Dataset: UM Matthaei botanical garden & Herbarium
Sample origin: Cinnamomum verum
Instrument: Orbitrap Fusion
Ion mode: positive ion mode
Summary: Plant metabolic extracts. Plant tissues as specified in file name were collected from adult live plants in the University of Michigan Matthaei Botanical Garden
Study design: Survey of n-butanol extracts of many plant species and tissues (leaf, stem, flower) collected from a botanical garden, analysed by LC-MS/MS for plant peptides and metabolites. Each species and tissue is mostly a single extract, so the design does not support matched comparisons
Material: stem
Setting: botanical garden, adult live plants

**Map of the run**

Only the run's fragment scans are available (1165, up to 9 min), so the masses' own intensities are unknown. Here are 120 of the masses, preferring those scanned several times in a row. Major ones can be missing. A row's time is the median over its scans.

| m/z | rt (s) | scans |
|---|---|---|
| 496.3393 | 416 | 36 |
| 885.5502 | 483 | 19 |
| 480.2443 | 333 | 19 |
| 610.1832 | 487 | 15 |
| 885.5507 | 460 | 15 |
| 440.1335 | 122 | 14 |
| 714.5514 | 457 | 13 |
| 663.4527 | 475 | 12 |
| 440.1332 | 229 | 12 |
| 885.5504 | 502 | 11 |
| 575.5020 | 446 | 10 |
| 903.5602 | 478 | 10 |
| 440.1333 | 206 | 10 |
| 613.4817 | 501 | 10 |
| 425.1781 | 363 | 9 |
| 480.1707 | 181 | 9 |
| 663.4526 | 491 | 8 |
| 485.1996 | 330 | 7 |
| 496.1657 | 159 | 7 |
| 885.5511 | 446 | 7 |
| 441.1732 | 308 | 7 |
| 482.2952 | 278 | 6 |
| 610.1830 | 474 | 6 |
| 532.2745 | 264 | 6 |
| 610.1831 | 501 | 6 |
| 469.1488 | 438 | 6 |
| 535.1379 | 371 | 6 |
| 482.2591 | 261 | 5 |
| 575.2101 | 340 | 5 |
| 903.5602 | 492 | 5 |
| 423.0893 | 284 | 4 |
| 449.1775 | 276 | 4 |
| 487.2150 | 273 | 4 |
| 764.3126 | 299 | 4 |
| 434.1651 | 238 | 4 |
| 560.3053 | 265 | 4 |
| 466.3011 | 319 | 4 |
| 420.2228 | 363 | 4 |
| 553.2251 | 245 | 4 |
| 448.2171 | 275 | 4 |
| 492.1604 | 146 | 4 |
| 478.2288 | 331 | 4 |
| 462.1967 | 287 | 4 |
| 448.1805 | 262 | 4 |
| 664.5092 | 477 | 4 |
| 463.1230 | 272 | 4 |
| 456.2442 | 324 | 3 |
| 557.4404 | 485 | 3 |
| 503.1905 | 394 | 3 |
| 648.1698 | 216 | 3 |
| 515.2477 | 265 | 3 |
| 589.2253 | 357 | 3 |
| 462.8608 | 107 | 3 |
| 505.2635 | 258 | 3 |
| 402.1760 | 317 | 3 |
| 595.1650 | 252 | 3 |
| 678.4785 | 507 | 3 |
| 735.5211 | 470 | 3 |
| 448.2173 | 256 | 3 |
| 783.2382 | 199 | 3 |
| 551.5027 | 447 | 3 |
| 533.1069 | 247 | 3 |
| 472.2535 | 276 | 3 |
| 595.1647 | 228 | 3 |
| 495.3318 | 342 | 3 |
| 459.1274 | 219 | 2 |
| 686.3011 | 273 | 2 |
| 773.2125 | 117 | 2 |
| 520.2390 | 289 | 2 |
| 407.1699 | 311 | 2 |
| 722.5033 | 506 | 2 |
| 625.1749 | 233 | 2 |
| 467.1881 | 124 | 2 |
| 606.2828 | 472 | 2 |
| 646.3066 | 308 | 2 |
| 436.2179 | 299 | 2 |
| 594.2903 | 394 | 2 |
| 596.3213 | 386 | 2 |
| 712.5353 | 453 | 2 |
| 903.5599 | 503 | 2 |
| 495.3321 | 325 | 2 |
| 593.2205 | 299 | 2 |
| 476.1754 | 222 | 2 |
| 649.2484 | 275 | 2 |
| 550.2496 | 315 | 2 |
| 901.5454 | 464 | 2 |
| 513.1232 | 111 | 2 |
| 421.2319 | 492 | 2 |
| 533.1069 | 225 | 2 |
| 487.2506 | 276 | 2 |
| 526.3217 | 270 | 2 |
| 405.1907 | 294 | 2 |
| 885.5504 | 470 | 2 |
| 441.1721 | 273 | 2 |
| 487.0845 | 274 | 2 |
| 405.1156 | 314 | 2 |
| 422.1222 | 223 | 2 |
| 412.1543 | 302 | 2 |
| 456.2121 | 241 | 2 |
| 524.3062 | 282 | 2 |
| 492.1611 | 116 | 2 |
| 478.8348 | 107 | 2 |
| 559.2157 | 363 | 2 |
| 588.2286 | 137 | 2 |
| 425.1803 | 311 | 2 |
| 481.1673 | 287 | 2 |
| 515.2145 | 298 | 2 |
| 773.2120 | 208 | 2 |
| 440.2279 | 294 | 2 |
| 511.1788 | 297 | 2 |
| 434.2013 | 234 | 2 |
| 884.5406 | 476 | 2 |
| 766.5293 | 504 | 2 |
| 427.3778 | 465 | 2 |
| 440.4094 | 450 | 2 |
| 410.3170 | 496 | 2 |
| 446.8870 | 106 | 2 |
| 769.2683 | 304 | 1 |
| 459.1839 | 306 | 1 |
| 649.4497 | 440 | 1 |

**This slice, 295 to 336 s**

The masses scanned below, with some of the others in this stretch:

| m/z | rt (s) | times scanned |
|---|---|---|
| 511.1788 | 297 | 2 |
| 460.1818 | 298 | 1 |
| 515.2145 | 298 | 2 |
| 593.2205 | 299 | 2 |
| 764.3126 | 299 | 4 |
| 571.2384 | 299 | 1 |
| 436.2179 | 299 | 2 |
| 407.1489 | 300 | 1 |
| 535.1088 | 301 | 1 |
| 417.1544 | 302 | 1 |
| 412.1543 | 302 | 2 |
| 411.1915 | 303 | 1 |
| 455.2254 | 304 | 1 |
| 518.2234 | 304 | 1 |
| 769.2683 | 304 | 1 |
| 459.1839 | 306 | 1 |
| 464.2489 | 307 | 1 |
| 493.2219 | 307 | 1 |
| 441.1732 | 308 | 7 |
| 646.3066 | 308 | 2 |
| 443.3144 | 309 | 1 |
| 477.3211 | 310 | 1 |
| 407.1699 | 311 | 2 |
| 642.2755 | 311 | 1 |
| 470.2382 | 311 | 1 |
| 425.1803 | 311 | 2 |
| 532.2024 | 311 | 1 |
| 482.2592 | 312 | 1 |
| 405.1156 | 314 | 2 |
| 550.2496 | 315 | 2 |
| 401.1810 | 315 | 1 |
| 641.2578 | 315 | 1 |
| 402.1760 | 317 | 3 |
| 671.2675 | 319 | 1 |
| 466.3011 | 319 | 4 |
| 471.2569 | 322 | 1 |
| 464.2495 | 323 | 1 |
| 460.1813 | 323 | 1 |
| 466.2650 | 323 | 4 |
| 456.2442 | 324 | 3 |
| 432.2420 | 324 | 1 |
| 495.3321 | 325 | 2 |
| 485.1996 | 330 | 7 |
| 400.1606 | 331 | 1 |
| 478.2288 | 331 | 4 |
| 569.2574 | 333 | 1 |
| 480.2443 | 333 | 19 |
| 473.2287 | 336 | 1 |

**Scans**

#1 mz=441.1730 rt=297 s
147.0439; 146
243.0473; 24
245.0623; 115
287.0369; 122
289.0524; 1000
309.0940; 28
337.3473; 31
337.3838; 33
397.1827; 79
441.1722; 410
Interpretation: C19H30NaO10+; most likely C19H30O10 as [M+Na]+. No structure assigned. (p = 0.96).
Ranked candidates for C19H30O10 [M+Na]+: CC(C)C1=CC(OC2OC(COC(=O)CC(=O)O)C(O)C(O)C2O)C(C)(O)CC1 (13%) | C=CC(C)(CCC=C(C)CO)OC1OC(COC(=O)CC(=O)O)C(O)C(O)C1O (in silico) (3%) | other (84%)
Peaks: 147.0439: C9H7O2+ | 287.0369: C9H12NaO9+ | 289.0524: C9H14NaO9+ | 397.1827: C18H30NaO8+ | 441.1722: C19H30NaO10+ precursor

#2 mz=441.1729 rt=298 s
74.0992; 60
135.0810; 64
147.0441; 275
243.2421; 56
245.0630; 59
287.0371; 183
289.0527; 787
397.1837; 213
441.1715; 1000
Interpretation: C19H30NaO10+; most likely C19H30O10 as [M+Na]+. No structure assigned. (p = 0.95).
Ranked candidates for C19H30O10 [M+Na]+: CC(C)C1=CC(OC2OC(COC(=O)CC(=O)O)C(O)C(O)C2O)C(C)(O)CC1 (13%) | C=CC(C)(CCC=C(C)CO)OC1OC(COC(=O)CC(=O)O)C(O)C(O)C1O (in silico) (3%) | other (84%)
Peaks: 135.0810: C9H11O+ | 147.0441: C9H7O2+ | 245.0630: C8H14NaO7+ | 287.0371: C9H12NaO9+ | 289.0527: C9H14NaO9+ | 397.1837: C18H30NaO8+ | 441.1715: C19H30NaO10+ precursor

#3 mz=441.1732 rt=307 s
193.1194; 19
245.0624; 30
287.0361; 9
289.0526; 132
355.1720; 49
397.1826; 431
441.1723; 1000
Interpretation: C19H30NaO10+; most likely C19H30O10 as [M+Na]+. No structure assigned. (p = 0.99).
Peaks: 193.1194: C10H18NaO2+ | 245.0624: C8H14NaO7+ | 289.0526: C9H14NaO9+ | 397.1826: C18H30NaO8+ | 441.1723: C19H30NaO10+ precursor

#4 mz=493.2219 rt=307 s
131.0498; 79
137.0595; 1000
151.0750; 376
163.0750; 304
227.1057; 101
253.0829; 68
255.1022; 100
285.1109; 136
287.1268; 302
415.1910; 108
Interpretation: Tentative composition C29H33O7+. (p = 0.81).
Peaks: 131.0498: C9H7O+ | 137.0595: C8H9O2+ | 151.0750: C9H11O2+ | 163.0750: C10H11O2+ | 255.1022: C16H15O3+ | 415.1910: C27H27O4+

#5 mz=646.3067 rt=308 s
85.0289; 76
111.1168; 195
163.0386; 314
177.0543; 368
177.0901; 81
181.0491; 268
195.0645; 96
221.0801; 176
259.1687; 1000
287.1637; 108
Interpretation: Tentative composition C31H44N5O10+. A better scan would help confirm this. (p = 0.81).
Peaks: 85.0289: C4H5O2+ | 111.1168: C8H15+ | 163.0386: C9H7O3+ | 177.0543: C10H9O3+ | 181.0491: C9H9O4+ | 195.0645: C10H11O4+ | 221.0801: C12H13O4+ | 259.1687: C17H23O2+ | 287.1637: C18H23O3+

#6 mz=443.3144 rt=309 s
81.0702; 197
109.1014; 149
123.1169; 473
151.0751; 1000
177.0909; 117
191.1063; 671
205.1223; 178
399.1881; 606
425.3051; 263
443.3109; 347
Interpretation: C28H43O4+; most likely C28H42O4 as [M+H]+. No structure assigned. (p = 0.85). Likely class: Prenol lipids.
Ranked candidates for C28H42O4 [M+H]+: CC(=CCCC1(C)CCc2c(C)c(O)cc(C)c2O1)CCC=C(C)CCCC(C)C(=O)O (14%) | CC(=CCCC1(C)CCc2cc(O)c(C)c(C)c2O1)CCC=C(C)CCCC(C)C(=O)O (in silico) (10%) | COC(=O)C(C)CCCC(C)=CCCC(C)=CCCC1(C)CCc2cc(O)cc(C)c2O1 (8%) | COc1cc(C)c2c(c1)CCC(C)(CCC=C(C)CCC=C(C)CCCC(C)C(=O)O)O2 (7%) | other (61%)
Peaks: 81.0702: C6H9+ | 109.1014: C8H13+ | 123.1169: C9H15+ | 151.0751: C9H11O2+ | 177.0909: C11H13O2+ | 191.1063: C12H15O2+ | 205.1223: C13H17O2+ | 425.3051: C28H41O3+ | 443.3109: C28H43O4+ precursor

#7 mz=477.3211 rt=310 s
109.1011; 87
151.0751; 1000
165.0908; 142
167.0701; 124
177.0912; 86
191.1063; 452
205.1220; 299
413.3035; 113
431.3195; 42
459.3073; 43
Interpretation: Ion formula C28H45O6+; adduct and structure open. (p = 0.96).
Peaks: 109.1011: C8H13+ | 151.0751: C9H11O2+ | 165.0908: C10H13O2+ | 167.0701: C9H11O3+ | 177.0912: C11H13O2+ | 191.1063: C12H15O2+ | 205.1220: C13H17O2+

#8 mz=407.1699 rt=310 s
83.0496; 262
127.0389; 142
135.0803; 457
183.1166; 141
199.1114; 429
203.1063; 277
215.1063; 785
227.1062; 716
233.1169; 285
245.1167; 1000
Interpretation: Ion formula C21H27O8+; adduct and structure open. (p = 0.98). Likely class: Prenol lipids.
Ranked candidates: CC(C=CC1(O)C(C)=CC(=O)CC1(C)COC(=O)CC(C)(O)CC(=O)O)=CC(=O)O as [M+H-H2O]+ (5%) | CC(C=CC1(O)C(C)=CC(=O)CC1(C)COC(=O)CC(C)=CC(=O)O)=CC(=O)O as [M+H]+ (in silico) (4%) | CC(C=CC1(O)C(C)=CC(=O)CC1(C)CO)=CC(=O)OC(C)(CC(=O)O)CC(=O)O as [M+H-H2O]+ (4%) | other (87%)
Peaks: 83.0496: C5H7O+ | 127.0389: C6H7O3+ | 135.0803: C9H11O+ | 183.1166: C14H15+ | 199.1114: C14H15O+ | 203.1063: C13H15O2+ | 215.1063: C14H15O2+ | 227.1062: C15H15O2+ | 233.1169: C14H17O3+ | 245.1167: C15H17O3+

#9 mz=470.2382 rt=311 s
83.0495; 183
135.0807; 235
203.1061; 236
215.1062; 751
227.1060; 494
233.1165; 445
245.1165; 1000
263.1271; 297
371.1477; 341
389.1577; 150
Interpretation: C23H36NO9+; most likely C23H32O9 as [M+NH4]+. No structure assigned. (p = 0.98). Likely class: Prenol lipids.
Peaks: 83.0495: C5H7O+ | 135.0807: C9H11O+ | 203.1061: C13H15O2+ | 215.1062: C14H15O2+ | 227.1060: C15H15O2+ | 233.1165: C14H17O3+ | 245.1165: C15H17O3+ | 263.1271: C15H19O4+

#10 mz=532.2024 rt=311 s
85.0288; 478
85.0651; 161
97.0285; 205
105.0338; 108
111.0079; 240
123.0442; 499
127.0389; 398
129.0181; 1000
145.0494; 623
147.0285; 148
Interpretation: C23H34NO13+; most likely C23H30O13 as [M+NH4]+. No structure assigned. A better scan would help confirm this. (p = 0.84).
Peaks: 85.0288: C4H5O2+ | 85.0651: C5H9O+ | 97.0285: C5H5O2+ | 105.0338: C7H5O+ | 111.0079: C5H3O3+ | 123.0442: C7H7O2+ | 127.0389: C6H7O3+ | 129.0181: C5H5O4+ | 145.0494: C6H9O4+ | 147.0285: C5H7O5+

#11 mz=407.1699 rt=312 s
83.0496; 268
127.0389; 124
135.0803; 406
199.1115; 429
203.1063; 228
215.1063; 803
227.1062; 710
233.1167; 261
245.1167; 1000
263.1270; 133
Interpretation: Ion formula C21H27O8+; adduct and structure open. (p = 0.98). Likely class: Prenol lipids.
Ranked candidates: CC(C=CC1(O)C(C)=CC(=O)CC1(C)COC(=O)CC(C)(O)CC(=O)O)=CC(=O)O as [M+H-H2O]+ (5%) | CC(C=CC1(O)C(C)=CC(=O)CC1(C)COC(=O)CC(C)=CC(=O)O)=CC(=O)O as [M+H]+ (in silico) (4%) | CC(C=CC1(O)C(C)=CC(=O)CC1(C)CO)=CC(=O)OC(C)(CC(=O)O)CC(=O)O as [M+H-H2O]+ (4%) | other (87%)
Peaks: 83.0496: C5H7O+ | 127.0389: C6H7O3+ | 135.0803: C9H11O+ | 199.1115: C14H15O+ | 203.1063: C13H15O2+ | 215.1063: C14H15O2+ | 227.1062: C15H15O2+ | 233.1167: C14H17O3+ | 245.1167: C15H17O3+

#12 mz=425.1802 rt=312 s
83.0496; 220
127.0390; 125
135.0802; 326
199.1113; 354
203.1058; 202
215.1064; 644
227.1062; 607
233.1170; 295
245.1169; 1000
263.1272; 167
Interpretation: [M+H]+ of C21H28O9; a weak lead is CC(C=CC1(O)C(C)=CC(=O)CC1(C)COC(=O)CC(C)(O)CC(=O)O)=CC(=O)O or something close to it. (p = 0.51). Likely class: Prenol lipids.
Ranked candidates for C21H28O9 [M+H]+: CC(C=CC1(O)C(C)=CC(=O)CC1(C)COC(=O)CC(C)(O)CC(=O)O)=CC(=O)O (34%) | CC(C=CC1(O)C(C)=CC(=O)CC1(C)CO)=CC(=O)OC(C)(CC(=O)O)CC(=O)O (10%) | other (56%)
Peaks: 83.0496: C5H7O+ | 127.0390: C6H7O3+ | 135.0802: C9H11O+ | 199.1113: C14H15O+ | 215.1064: C14H15O2+ | 227.1062: C15H15O2+ | 233.1170: C14H17O3+ | 245.1169: C15H17O3+ | 263.1272: C15H19O4+

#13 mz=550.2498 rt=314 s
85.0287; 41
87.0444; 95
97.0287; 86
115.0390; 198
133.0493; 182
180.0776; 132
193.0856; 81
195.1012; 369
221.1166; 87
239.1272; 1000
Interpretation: Tentative composition C24H40NO13+. A better scan would help confirm this. (p = 0.54).
Peaks: 85.0287: C4H5O2+ | 87.0444: C4H7O2+ | 97.0287: C5H5O2+ | 115.0390: C5H7O3+ | 133.0493: C5H9O4+ | 180.0776: C10H12O3+• | 193.0856: C11H13O3+ | 195.1012: C11H15O3+ | 221.1166: C13H17O3+ | 239.1272: C13H19O4+

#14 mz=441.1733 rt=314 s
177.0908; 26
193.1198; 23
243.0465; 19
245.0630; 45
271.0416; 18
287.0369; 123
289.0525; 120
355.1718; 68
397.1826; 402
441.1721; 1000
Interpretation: C19H30NaO10+; most likely C19H30O10 as [M+Na]+. No structure assigned. (p = 0.96).
Ranked candidates for C19H30O10 [M+Na]+: CC(C)C1=CC(OC2OC(COC(=O)CC(=O)O)C(O)C(O)C2O)C(C)(O)CC1 (12%) | C=CC(C)(O)CCC=C(C)COC1OC(COC(=O)CC(=O)O)C(O)C(O)C1O (in silico) (8%) | other (80%)
Peaks: 177.0908: C11H13O2+ | 193.1198: C10H18NaO2+ | 245.0630: C8H14NaO7+ | 287.0369: C9H12NaO9+ | 289.0525: C9H14NaO9+ | 397.1826: C18H30NaO8+ | 441.1721: C19H30NaO10+ precursor

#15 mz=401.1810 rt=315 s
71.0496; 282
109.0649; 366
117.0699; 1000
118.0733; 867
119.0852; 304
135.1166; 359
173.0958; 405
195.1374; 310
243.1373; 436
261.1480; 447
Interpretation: C19H29O9+; most likely C19H28O9 as [M+H]+. No structure assigned. A better scan would help confirm this. (p = 0.80).
Peaks: 71.0496: C4H7O+ | 109.0649: C7H9O+ | 117.0699: C9H9+ | 119.0852: C9H11+ | 135.1166: C10H15+ | 173.0958: C12H13O+ | 195.1374: C12H19O2+ | 243.1373: C16H19O2+ | 261.1480: C16H21O3+

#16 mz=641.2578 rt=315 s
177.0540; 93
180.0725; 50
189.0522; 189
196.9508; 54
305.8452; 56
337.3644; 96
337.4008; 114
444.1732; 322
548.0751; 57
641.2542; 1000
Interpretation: Ion formula C32H42NaO12+; adduct and structure open. A better scan would help confirm this.

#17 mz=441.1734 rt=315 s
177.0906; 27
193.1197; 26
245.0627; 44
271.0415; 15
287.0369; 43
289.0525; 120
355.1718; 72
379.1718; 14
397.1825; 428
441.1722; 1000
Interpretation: C19H30NaO10+; most likely C19H30O10 as [M+Na]+. No structure assigned.

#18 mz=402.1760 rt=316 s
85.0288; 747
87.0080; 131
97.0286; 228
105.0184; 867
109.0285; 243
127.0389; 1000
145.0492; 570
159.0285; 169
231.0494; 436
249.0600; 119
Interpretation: C18H28NO9+; most likely C18H24O9 as [M+NH4]+. No structure assigned. (p = 1.00).
Ranked candidates for C18H24O9 [M+NH4]+: O=C(O)CC(=O)OCC1OC(OCCCc2ccccc2)C(O)C(O)C1O (in silico) (18%) | other (82%)
Peaks: 85.0288: C4H5O2+ | 87.0080: C3H3O3+ | 97.0286: C5H5O2+ | 105.0184: C3H5O4+ | 109.0285: C6H5O2+ | 127.0389: C6H7O3+ | 145.0492: C6H9O4+ | 159.0285: C6H7O5+ | 231.0494: C9H11O7+ | 249.0600: C9H13O8+

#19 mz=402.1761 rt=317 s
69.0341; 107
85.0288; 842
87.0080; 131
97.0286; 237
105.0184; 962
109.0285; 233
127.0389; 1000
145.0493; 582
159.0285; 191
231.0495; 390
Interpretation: C18H28NO9+; most likely C18H24O9 as [M+NH4]+. No structure assigned. (p = 1.00).
Ranked candidates for C18H24O9 [M+NH4]+: O=C(O)CC(=O)OCC1OC(OCCCc2ccccc2)C(O)C(O)C1O (in silico) (18%) | other (82%)
Peaks: 69.0341: C4H5O+ | 85.0288: C4H5O2+ | 87.0080: C3H3O3+ | 97.0286: C5H5O2+ | 105.0184: C3H5O4+ | 109.0285: C6H5O2+ | 127.0389: C6H7O3+ | 145.0493: C6H9O4+ | 159.0285: C6H7O5+ | 231.0495: C9H11O7+

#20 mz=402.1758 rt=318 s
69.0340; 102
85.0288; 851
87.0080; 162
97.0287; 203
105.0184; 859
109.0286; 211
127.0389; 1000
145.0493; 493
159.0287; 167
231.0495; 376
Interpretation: C18H28NO9+; most likely C18H24O9 as [M+NH4]+. No structure assigned. (p = 1.00).
Ranked candidates for C18H24O9 [M+NH4]+: O=C(O)CC(=O)OCC1OC(OCCCc2ccccc2)C(O)C(O)C1O (in silico) (18%) | other (82%)
Peaks: 69.0340: C4H5O+ | 85.0288: C4H5O2+ | 87.0080: C3H3O3+ | 97.0287: C5H5O2+ | 105.0184: C3H5O4+ | 109.0286: C6H5O2+ | 127.0389: C6H7O3+ | 145.0493: C6H9O4+ | 159.0287: C6H7O5+ | 231.0495: C9H11O7+

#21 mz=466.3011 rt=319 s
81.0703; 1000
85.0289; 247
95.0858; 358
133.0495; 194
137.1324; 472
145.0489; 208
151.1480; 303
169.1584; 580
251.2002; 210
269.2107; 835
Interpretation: Ranked ion formulas (unconfirmed): C22H44NO9+, score 0.58. Top candidate: [M+NH4]+ of C22H40O9. Under C22H44NO9+: fragment formulas: 269.2107 C16H29O3+, 251.2002 C16H27O2+, 169.1584 C11H21O+, 151.1480 C11H19+, 145.0489 C6H9O4+, 137.1324 C10H17+, 133.0495 C5H9O4+, 95.0858 C7H11+, 85.0289 C4H5O2+, 81.0703 C6H9+. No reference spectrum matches.

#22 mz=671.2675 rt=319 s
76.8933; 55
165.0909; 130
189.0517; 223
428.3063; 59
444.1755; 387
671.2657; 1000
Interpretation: C33H44NaO13+; most likely C33H44O13 as [M+Na]+. No structure assigned. A better scan would help confirm this. (p = 0.83).
Peaks: 165.0909: C10H13O2+ | 189.0517: C9H10NaO3+ | 444.1755: C22H29NaO8+• | 671.2657: C33H44NaO13+ precursor

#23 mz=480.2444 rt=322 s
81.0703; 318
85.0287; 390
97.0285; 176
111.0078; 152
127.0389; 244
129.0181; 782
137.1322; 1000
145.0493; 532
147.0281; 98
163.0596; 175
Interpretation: C21H38NO11+; most likely C21H34O11 as [M+NH4]+. No structure assigned. (p = 0.95).
Peaks: 81.0703: C6H9+ | 85.0287: C4H5O2+ | 97.0285: C5H5O2+ | 111.0078: C5H3O3+ | 127.0389: C6H7O3+ | 129.0181: C5H5O4+ | 137.1322: C10H17+ | 145.0493: C6H9O4+ | 147.0281: C5H7O5+ | 163.0596: C6H11O5+

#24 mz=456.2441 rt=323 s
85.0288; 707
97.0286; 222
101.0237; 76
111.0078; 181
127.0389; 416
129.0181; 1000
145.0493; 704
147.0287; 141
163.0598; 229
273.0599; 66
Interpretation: C19H38NO11+; most likely C19H34O11 as [M+NH4]+. No structure assigned. (p = 0.97). Likely class: Fatty Acyls.
Peaks: 85.0288: C4H5O2+ | 97.0286: C5H5O2+ | 101.0237: C4H5O3+ | 111.0078: C5H3O3+ | 127.0389: C6H7O3+ | 129.0181: C5H5O4+ | 145.0493: C6H9O4+ | 147.0287: C5H7O5+ | 163.0598: C6H11O5+

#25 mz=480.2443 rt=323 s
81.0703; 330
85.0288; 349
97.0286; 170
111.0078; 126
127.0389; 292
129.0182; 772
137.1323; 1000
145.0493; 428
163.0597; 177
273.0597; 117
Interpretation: C21H38NO11+; most likely C21H34O11 as [M+NH4]+. No structure assigned. (p = 0.96).
Peaks: 81.0703: C6H9+ | 85.0288: C4H5O2+ | 97.0286: C5H5O2+ | 111.0078: C5H3O3+ | 127.0389: C6H7O3+ | 129.0182: C5H5O4+ | 137.1323: C10H17+ | 145.0493: C6H9O4+ | 163.0597: C6H11O5+

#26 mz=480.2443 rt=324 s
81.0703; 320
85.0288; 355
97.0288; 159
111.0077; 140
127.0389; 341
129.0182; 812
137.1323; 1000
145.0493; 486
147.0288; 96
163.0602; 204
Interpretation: C21H38NO11+; most likely C21H34O11 as [M+NH4]+. No structure assigned. (p = 0.95).
Peaks: 81.0703: C6H9+ | 85.0288: C4H5O2+ | 97.0288: C5H5O2+ | 111.0077: C5H3O3+ | 127.0389: C6H7O3+ | 129.0182: C5H5O4+ | 137.1323: C10H17+ | 145.0493: C6H9O4+ | 147.0288: C5H7O5+ | 163.0602: C6H11O5+

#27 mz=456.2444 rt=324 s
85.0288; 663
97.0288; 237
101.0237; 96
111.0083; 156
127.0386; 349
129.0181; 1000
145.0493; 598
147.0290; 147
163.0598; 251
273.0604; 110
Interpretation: C19H38NO11+; most likely C19H34O11 as [M+NH4]+. No structure assigned. (p = 0.97). Likely class: Fatty Acyls.
Peaks: 85.0288: C4H5O2+ | 97.0288: C5H5O2+ | 101.0237: C4H5O3+ | 111.0083: C5H3O3+ | 127.0386: C6H7O3+ | 129.0181: C5H5O4+ | 145.0493: C6H9O4+ | 147.0290: C5H7O5+ | 163.0598: C6H11O5+

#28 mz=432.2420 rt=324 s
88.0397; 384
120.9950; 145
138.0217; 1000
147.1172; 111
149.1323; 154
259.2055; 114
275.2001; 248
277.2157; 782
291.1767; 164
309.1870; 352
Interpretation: Low-mass fragments fit 149.1323 C11H17+, 147.1172 C11H15+, 88.0397 C3H6NO2+. No formula scored well. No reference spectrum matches.

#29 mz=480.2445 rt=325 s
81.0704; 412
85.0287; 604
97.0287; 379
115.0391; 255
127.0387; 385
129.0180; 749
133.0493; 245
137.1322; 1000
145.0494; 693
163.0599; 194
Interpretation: C21H38NO11+; most likely C21H34O11 as [M+NH4]+. No structure assigned. (p = 0.93).
Peaks: 81.0704: C6H9+ | 85.0287: C4H5O2+ | 97.0287: C5H5O2+ | 115.0391: C5H7O3+ | 127.0387: C6H7O3+ | 129.0180: C5H5O4+ | 133.0493: C5H9O4+ | 137.1322: C10H17+ | 145.0494: C6H9O4+ | 163.0599: C6H11O5+

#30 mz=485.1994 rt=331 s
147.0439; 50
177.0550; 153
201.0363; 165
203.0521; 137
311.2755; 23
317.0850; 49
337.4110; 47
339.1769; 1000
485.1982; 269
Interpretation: Comes out with scan 23, and together they fit one molecule, C21H34O11, as [M+NH4]+ there and [M+Na]+ here. From this scan alone: Tentative composition C23H33O11+. A better scan would help confirm this.

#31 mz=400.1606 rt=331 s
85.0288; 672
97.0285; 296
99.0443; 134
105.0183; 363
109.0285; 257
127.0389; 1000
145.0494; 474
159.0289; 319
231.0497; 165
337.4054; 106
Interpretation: C18H26NO9+; most likely C18H22O9 as [M+NH4]+. No structure assigned. (p = 0.99). Likely class: Organooxygen compounds.
Ranked candidates for C18H22O9 [M+NH4]+: C=CCc1ccc(OC2OC(COC(=O)CC(=O)O)C(O)C(O)C2O)cc1 (in silico) (18%) | other (82%)
Peaks: 85.0288: C4H5O2+ | 97.0285: C5H5O2+ | 99.0443: C5H7O2+ | 105.0183: C3H5O4+ | 109.0285: C6H5O2+ | 127.0389: C6H7O3+ | 145.0494: C6H9O4+ | 159.0289: C6H7O5+ | 231.0497: C9H11O7+

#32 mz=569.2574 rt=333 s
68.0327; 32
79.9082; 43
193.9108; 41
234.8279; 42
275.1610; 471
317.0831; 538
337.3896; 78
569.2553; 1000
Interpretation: Ion formula C26H42NaO12+; adduct and structure open. A better scan would help confirm this.

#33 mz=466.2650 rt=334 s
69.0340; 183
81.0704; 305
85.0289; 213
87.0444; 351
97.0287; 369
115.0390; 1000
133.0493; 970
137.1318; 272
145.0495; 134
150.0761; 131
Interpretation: C21H40NO10+; most likely C21H36O10 as [M+NH4]+. No structure assigned. (p = 0.95).
Peaks: 69.0340: C4H5O+ | 81.0704: C6H9+ | 85.0289: C4H5O2+ | 87.0444: C4H7O2+ | 97.0287: C5H5O2+ | 115.0390: C5H7O3+ | 133.0493: C5H9O4+ | 137.1318: C10H17+ | 145.0495: C6H9O4+ | 150.0761: C5H12NO4+

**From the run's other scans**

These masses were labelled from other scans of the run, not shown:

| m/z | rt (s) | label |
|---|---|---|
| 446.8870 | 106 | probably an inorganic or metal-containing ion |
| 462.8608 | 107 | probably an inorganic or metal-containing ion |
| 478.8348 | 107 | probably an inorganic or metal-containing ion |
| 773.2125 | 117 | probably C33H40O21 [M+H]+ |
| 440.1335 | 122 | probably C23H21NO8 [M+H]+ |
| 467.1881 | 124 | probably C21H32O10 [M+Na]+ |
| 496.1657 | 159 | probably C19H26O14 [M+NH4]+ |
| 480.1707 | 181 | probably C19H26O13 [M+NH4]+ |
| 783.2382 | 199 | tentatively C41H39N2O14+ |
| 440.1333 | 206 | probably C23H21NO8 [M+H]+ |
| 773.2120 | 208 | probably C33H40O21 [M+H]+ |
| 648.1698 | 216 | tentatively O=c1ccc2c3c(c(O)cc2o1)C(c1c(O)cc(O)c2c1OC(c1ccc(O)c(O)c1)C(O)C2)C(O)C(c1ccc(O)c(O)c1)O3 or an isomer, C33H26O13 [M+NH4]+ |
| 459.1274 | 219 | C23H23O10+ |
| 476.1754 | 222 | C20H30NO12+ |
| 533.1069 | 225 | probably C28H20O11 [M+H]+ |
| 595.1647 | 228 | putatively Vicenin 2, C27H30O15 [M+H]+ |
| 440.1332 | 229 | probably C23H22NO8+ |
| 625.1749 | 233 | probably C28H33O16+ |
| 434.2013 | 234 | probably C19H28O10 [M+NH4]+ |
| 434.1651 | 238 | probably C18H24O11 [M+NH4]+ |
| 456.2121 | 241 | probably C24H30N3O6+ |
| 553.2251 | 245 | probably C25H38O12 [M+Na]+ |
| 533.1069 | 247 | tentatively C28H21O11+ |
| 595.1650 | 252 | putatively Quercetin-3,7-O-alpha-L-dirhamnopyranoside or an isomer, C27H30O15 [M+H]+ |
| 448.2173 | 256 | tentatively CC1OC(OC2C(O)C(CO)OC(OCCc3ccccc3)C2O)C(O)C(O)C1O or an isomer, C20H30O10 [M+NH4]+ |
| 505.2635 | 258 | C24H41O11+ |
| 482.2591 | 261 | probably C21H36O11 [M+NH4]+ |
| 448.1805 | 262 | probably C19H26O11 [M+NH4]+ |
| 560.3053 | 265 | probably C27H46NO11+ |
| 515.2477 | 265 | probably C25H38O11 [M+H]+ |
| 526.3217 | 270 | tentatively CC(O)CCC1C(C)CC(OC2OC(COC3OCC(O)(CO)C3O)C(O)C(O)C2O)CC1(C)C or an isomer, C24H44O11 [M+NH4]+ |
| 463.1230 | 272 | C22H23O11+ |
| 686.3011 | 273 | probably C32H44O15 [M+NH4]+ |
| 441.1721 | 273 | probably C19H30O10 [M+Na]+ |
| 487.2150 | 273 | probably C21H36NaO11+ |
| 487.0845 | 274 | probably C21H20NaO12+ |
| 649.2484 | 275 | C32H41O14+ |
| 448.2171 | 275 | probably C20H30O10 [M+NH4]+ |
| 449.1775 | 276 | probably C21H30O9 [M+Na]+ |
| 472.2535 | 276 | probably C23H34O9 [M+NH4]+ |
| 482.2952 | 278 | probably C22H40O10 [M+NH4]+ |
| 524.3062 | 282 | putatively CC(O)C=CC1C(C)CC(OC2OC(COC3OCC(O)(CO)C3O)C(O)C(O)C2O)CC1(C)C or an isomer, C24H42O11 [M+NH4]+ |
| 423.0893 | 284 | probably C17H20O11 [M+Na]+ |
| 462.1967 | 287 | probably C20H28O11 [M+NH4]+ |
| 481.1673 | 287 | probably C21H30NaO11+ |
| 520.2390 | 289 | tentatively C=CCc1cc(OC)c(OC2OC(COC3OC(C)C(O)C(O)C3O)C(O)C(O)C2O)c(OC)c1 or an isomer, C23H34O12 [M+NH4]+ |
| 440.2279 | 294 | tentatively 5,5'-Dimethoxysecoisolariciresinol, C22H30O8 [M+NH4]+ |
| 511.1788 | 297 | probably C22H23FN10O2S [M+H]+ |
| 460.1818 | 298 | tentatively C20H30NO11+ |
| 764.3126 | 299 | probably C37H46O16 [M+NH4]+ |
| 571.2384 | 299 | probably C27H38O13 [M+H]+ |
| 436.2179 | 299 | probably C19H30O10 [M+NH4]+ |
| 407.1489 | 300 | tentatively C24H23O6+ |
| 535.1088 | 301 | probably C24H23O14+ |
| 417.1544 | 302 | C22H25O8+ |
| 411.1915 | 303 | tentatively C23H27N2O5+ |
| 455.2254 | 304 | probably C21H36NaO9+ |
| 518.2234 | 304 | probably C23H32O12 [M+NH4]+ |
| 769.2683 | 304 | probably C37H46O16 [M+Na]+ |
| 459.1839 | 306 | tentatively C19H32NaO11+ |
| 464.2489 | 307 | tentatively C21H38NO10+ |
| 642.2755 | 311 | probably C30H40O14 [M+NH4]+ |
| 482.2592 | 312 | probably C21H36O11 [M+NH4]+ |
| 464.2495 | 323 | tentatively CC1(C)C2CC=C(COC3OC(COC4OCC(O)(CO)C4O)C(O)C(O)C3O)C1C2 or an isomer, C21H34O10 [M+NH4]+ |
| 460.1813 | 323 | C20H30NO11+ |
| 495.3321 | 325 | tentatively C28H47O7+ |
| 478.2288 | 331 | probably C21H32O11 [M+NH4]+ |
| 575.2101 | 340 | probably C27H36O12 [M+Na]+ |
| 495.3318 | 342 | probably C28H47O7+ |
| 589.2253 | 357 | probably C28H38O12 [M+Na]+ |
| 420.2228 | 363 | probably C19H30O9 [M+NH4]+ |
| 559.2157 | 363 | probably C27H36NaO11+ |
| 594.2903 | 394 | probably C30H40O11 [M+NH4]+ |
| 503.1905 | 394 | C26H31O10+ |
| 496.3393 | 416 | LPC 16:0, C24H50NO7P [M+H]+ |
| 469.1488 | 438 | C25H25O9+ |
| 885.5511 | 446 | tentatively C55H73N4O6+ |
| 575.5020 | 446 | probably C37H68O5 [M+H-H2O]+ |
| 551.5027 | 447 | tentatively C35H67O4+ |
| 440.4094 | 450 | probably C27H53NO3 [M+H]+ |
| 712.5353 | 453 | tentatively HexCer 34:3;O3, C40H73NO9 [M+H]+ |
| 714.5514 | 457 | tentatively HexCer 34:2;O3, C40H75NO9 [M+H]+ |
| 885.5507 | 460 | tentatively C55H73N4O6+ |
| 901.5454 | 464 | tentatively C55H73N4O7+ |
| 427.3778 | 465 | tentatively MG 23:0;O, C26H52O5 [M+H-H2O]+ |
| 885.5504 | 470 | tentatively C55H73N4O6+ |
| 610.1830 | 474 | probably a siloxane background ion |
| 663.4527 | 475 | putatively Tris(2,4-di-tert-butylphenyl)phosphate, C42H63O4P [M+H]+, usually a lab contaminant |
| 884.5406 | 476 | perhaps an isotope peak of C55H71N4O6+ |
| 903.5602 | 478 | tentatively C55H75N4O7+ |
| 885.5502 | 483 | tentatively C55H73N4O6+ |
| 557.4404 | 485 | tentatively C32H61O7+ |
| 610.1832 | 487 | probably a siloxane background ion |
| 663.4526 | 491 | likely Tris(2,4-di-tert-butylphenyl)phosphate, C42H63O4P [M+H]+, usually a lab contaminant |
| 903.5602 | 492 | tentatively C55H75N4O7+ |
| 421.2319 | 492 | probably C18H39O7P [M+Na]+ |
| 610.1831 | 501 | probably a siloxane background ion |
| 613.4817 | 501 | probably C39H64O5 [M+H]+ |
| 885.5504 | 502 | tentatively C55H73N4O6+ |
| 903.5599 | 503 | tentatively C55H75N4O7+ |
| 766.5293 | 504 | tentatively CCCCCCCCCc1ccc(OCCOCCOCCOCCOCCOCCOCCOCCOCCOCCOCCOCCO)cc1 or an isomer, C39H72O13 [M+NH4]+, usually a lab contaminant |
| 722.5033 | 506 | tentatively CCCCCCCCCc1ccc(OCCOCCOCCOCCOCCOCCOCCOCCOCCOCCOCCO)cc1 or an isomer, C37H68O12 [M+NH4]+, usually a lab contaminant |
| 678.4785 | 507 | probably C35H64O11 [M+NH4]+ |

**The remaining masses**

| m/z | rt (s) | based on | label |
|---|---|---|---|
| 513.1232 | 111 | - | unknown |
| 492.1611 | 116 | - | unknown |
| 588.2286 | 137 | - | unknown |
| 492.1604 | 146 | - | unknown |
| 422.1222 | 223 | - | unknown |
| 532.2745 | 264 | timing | probably [M+NH4]+ of the molecule that gives 515.2477 (C25H38O11) |
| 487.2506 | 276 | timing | probably [M+Na]+ of the molecule that gives 482.2952 (C22H40O10) |
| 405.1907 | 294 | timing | probably [M+H-H2O]+ of the molecule that gives 440.2279 (tentatively 5,5'-Dimethoxysecoisolariciresinol) |
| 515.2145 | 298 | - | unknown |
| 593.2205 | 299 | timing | probably [M+Na]+ of the molecule that gives 571.2384 (C27H38O13) |
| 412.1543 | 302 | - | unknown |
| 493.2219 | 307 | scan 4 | tentatively C29H33O7+ |
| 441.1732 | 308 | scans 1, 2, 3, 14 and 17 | probably C19H30O10 [M+Na]+ |
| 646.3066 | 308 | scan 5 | tentatively C31H44N5O10+ |
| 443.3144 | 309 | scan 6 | probably C28H42O4 [M+H]+ |
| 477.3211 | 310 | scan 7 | C28H45O6+ |
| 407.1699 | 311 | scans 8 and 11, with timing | probably [M+H-H2O]+ of the molecule that gives 425.1803 (C21H28O9) |
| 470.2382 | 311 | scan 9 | probably C23H32O9 [M+NH4]+ |
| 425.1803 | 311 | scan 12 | tentatively CC(C=CC1(O)C(C)=CC(=O)CC1(C)COC(=O)CC(C)(O)CC(=O)O)=CC(=O)O or an isomer, C21H28O9 [M+H]+ |
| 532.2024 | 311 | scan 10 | probably C23H30O13 [M+NH4]+ |
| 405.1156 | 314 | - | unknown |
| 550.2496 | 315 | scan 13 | tentatively C24H40NO13+ |
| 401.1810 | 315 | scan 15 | probably C19H28O9 [M+H]+ |
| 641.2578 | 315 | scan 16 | probably C32H42NaO12+ |
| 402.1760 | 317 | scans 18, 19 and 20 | probably C18H24O9 [M+NH4]+ |
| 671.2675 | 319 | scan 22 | probably C33H44O13 [M+Na]+ |
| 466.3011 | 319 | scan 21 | unknown |
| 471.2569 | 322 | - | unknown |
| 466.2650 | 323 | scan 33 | probably C21H36O10 [M+NH4]+ |
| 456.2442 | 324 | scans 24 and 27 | probably C19H34O11 [M+NH4]+ |
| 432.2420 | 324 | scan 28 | unknown |
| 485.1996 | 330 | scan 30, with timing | tentatively C23H33O11+, though it may just be [M+Na]+ of the molecule that gives 480.2443 (C21H34O11) |
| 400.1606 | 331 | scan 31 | probably C18H22O9 [M+NH4]+ |
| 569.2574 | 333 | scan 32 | probably C26H42NaO12+ |
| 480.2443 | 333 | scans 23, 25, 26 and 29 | probably C21H34O11 [M+NH4]+ |
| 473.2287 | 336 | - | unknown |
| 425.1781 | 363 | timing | probably [M+Na]+ of the molecule that gives 420.2228 (C19H30O9) |
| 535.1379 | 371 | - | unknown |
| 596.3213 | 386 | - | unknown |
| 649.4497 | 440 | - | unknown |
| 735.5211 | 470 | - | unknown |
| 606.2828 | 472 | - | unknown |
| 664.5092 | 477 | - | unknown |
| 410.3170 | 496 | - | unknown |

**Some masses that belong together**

- At 265 s, 2 masses probably come from one molecule, C25H38O11: 515.2477 [M+H]+ and 532.2745 [M+NH4]+.
- At 278 s, 2 masses probably come from one molecule, C22H40O10: 482.2952 [M+NH4]+ and 487.2506 [M+Na]+.
- At 294 s, 2 masses probably come from one molecule, tentatively 5,5'-Dimethoxysecoisolariciresinol (C22H30O8): 440.2279 [M+NH4]+ and 405.1907 [M+H-H2O]+.
- At 299 s, 2 masses probably come from one molecule, C27H38O13: 571.2384 [M+H]+ and 593.2205 [M+Na]+.
- At 311 s, 2 masses probably come from one molecule, tentatively CC(C=CC1(O)C(C)=CC(=O)CC1(C)COC(=O)CC(C)(O)CC(=O)O)=CC(=O)O or an isomer (C21H28O9): 425.1803 [M+H]+ and 407.1699 [M+H-H2O]+.
- At 363 s, 2 masses probably come from one molecule, C19H30O9: 420.2228 [M+NH4]+ and 425.1781 [M+Na]+.